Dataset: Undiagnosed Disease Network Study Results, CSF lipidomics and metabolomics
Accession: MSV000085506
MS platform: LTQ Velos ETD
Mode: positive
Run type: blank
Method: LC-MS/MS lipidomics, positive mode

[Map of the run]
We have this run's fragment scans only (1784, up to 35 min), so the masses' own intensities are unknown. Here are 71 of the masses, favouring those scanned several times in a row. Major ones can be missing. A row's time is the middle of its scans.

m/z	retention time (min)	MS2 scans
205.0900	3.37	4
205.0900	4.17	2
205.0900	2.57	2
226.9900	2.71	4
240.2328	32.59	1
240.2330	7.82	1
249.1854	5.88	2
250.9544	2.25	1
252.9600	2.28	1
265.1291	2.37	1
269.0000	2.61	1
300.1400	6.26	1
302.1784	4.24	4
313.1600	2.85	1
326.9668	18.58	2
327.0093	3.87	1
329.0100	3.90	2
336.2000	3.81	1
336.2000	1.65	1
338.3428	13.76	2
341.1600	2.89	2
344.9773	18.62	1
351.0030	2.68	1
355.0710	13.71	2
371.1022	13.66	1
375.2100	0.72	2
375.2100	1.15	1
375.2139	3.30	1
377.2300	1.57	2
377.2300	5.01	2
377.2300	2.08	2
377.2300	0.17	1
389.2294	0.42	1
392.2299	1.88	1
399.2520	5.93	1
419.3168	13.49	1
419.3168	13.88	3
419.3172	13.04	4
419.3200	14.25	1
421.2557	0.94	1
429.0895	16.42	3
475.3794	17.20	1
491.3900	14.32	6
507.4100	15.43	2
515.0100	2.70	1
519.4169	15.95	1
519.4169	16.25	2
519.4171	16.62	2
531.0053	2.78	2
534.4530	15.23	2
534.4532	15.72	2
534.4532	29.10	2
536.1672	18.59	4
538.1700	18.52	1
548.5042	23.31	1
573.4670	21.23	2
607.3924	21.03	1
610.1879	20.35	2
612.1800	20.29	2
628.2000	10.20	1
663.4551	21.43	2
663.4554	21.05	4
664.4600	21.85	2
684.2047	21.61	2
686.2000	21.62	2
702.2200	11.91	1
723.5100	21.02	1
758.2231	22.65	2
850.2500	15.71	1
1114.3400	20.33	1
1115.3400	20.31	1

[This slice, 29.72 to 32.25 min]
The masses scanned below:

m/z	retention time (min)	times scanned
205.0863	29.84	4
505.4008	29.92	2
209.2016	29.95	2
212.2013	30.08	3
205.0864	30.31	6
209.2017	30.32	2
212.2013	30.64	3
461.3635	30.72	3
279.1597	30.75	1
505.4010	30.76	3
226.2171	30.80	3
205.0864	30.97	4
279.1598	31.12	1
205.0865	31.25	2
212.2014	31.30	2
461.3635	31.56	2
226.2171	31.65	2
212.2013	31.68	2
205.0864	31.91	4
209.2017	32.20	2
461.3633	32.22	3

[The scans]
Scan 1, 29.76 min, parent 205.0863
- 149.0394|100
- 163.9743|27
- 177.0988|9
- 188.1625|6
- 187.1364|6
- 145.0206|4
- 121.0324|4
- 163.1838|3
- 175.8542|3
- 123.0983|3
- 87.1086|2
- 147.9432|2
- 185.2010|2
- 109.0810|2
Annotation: Composition C12H13O3+; not identified further. This scan alone may not settle the call.

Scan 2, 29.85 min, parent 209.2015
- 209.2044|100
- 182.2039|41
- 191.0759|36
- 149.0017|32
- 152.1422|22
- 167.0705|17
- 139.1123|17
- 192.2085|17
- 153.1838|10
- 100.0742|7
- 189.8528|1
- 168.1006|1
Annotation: Composition C13H25N2+; not identified further. This scan alone may not settle the call.

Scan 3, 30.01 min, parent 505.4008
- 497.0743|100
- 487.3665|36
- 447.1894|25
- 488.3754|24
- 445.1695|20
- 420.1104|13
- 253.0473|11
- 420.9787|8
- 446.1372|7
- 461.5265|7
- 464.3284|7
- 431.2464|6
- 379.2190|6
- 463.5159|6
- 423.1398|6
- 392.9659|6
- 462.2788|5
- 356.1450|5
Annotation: Ion formula probably C30H53N2O4+. This scan alone may not settle the call.

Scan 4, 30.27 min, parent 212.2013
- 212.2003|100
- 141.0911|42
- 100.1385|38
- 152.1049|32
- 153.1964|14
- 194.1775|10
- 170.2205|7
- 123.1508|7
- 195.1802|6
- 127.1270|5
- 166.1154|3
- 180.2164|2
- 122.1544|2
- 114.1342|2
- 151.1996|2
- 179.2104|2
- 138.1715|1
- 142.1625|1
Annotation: Ion formula probably C13H26NO+. This scan alone may not settle the call.

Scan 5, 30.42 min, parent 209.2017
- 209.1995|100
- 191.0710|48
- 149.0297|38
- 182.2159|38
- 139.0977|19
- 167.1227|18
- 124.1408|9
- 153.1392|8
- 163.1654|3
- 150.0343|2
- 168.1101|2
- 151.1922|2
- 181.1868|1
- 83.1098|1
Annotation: Likely siloxane background ion. This scan alone may not settle the call. Confidence 0.88.

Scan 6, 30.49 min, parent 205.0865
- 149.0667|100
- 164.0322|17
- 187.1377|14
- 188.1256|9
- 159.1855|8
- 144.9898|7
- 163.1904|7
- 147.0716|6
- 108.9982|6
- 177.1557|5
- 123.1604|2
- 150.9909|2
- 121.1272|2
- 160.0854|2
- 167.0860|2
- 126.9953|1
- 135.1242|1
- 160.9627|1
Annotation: Ion formula probably C12H13O3+. This scan alone may not settle the call. Much of the strong signal is not assigned to this ion.

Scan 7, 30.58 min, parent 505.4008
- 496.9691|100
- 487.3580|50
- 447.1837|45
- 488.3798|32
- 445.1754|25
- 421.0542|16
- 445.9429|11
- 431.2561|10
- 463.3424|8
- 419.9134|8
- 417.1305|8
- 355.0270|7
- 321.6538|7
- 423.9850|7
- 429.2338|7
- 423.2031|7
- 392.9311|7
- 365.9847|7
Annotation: Ion formula probably C30H53N2O4+. This scan alone may not settle the call.

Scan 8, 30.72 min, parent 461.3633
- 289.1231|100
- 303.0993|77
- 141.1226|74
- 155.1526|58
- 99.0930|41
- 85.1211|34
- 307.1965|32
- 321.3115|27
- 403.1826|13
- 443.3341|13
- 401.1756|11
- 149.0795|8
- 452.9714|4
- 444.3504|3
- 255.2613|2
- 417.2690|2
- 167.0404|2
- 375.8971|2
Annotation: Ion formula probably C29H49O4+. This ion alone may not settle the call. Much of the strong signal is not assigned to this ion.

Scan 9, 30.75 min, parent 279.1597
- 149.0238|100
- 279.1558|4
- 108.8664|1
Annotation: Ion C16H23O4+, likely [M+H]+ of C16H22O4; structure open. Confidence 0.77. Class: Benzene and substituted derivatives. This scan alone may not settle the call.
Fragment ions: 149.0238 C8H5O3+

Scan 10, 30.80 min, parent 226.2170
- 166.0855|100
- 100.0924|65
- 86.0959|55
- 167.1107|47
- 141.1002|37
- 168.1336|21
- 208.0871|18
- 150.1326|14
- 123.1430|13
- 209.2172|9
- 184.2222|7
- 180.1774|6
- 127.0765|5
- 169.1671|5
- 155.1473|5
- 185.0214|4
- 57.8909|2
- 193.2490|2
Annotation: Small ions: 86.0959 C5H12N+. No formula scored well. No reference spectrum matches.

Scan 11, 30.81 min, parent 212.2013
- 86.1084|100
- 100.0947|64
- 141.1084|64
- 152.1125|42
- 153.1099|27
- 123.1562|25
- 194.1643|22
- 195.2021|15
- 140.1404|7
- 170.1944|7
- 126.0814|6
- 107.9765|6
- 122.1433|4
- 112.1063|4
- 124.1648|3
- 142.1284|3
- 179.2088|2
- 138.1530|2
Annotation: Ion formula probably C13H26NO+.

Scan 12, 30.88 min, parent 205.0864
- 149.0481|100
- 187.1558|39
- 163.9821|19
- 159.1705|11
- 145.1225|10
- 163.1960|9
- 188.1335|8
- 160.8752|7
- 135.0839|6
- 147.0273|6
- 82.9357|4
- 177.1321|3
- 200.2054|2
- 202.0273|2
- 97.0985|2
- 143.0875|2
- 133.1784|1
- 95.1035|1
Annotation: Ion formula probably C12H13O3+. This scan alone may not settle the call. Much of the strong signal is not assigned to this ion.

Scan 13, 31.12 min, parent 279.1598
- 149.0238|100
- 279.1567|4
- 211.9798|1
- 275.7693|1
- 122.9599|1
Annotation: Ion C16H23O4+, likely [M+H]+ of C16H22O4; structure open. Confidence 0.84. Class: Benzene and substituted derivatives.
Ranked candidates for C16H22O4 [M+H]+: Dibutyl phthalate, CCCCOC(=O)c1ccccc1C(=O)OCCCC, p=0.26; Diisobutyl phthalate, CC(C)COC(=O)c1ccccc1C(=O)OCC(C)C, p=0.06; Octyl hydrogen phthalate, CCCCCCCCOC(=O)c1ccccc1C(=O)O, p=0.06; something else, p=0.62
Fragment ions: 279.1567 precursor; 149.0238 C8H5O3+

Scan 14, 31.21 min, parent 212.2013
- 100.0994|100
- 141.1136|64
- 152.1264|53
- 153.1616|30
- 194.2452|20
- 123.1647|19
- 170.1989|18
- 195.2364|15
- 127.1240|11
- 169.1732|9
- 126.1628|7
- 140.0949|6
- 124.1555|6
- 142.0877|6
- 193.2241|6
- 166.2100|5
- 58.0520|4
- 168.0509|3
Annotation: Ion formula probably C13H26NO+. This scan alone may not settle the call.

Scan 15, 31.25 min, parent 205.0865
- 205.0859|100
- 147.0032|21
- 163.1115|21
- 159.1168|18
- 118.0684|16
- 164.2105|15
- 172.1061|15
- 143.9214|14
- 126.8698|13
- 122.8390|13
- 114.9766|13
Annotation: Ion formula probably C12H13O3+. This scan alone may not settle the call.

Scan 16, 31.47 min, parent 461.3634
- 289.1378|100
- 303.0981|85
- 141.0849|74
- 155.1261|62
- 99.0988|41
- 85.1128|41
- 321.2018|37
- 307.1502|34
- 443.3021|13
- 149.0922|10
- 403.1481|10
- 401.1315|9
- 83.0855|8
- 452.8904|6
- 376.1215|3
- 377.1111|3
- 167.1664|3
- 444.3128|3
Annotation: Ion formula probably C29H49O4+. This ion alone may not settle the call. Much of the strong signal is not assigned to this ion.

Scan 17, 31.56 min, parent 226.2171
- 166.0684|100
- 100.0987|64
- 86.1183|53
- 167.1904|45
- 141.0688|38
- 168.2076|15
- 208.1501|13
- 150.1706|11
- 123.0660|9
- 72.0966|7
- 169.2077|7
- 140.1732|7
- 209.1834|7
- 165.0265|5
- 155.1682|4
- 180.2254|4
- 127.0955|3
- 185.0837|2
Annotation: Ion formula probably C14H28NO+. This scan alone may not settle the call. Much of the strong signal is not assigned to this ion.

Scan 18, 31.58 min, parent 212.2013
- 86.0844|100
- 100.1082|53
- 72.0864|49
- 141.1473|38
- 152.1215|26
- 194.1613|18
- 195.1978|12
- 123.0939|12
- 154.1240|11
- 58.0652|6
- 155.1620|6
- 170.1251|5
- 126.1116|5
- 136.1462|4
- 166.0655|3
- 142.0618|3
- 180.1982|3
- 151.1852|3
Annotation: Ion formula probably C13H26NO+. Much of the strong signal is not assigned to this ion.

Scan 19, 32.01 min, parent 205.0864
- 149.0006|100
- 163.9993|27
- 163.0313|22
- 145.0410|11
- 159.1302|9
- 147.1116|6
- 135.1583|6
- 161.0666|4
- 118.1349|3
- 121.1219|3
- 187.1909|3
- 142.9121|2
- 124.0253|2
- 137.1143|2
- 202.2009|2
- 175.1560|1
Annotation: Ion formula probably C12H13O3+. This scan alone may not settle the call. Much of the strong signal is not assigned to this ion.

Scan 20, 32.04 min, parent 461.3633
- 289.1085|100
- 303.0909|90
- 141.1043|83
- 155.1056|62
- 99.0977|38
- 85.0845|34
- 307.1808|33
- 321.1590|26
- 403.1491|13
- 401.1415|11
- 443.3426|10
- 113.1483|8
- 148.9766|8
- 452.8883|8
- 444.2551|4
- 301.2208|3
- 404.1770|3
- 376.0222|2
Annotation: Ion formula probably C29H49O4+. This ion alone may not settle the call. Much of the strong signal is not assigned to this ion.

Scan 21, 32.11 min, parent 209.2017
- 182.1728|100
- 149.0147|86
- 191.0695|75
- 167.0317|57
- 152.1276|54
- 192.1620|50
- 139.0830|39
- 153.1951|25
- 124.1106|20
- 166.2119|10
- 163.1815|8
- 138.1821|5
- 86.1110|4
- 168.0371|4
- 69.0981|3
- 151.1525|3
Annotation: Ion formula probably C13H25N2+. This scan alone may not settle the call.

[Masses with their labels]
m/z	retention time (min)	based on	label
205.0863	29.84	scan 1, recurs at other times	probably C12H13O3+ (perhaps background, or a peak's tail)
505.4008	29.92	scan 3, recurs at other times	tentatively C30H53N2O4+ (perhaps background, or a peak's tail)
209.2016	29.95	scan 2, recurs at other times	probably C13H25N2+ (perhaps background, or a peak's tail)
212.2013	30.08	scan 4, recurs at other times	tentatively C13H26NO+ (perhaps background, or a peak's tail)
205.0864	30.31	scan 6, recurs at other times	tentatively C12H13O3+ (the spectrum may be mixed) (perhaps background, or a peak's tail)
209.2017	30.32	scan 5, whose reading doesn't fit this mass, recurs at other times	not assigned (perhaps background, or a peak's tail)
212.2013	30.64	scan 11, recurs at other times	tentatively C13H26NO+ (perhaps background, or a peak's tail)
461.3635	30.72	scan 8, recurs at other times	tentatively C29H49O4+ (the spectrum may be mixed) (perhaps background, or a peak's tail)
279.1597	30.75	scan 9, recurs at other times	probably C16H22O4 [M+H]+ (perhaps background, or a peak's tail)
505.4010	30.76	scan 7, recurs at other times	tentatively C30H53N2O4+ (perhaps background, or a peak's tail)
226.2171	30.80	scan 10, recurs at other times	not assigned (perhaps background, or a peak's tail)
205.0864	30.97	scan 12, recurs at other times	tentatively C12H13O3+ (the spectrum may be mixed) (perhaps background, or a peak's tail)
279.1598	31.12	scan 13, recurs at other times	probably C16H22O4 [M+H]+ (perhaps background, or a peak's tail)
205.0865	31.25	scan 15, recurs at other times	tentatively C12H13O3+ (perhaps background, or a peak's tail)
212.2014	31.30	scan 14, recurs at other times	tentatively C13H26NO+ (perhaps background, or a peak's tail)
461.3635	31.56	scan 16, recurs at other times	tentatively C29H49O4+ (the spectrum may be mixed) (perhaps background, or a peak's tail)
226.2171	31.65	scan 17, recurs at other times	tentatively C14H28NO+ (the spectrum may be mixed) (perhaps background, or a peak's tail)
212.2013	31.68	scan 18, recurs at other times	tentatively C13H26NO+ (the spectrum may be mixed) (perhaps background, or a peak's tail)
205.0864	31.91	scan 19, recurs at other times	tentatively C12H13O3+ (the spectrum may be mixed) (perhaps background, or a peak's tail)
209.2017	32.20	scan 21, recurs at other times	tentatively C13H25N2+ (perhaps background, or a peak's tail)
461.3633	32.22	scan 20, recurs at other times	tentatively C29H49O4+ (the spectrum may be mixed) (perhaps background, or a peak's tail)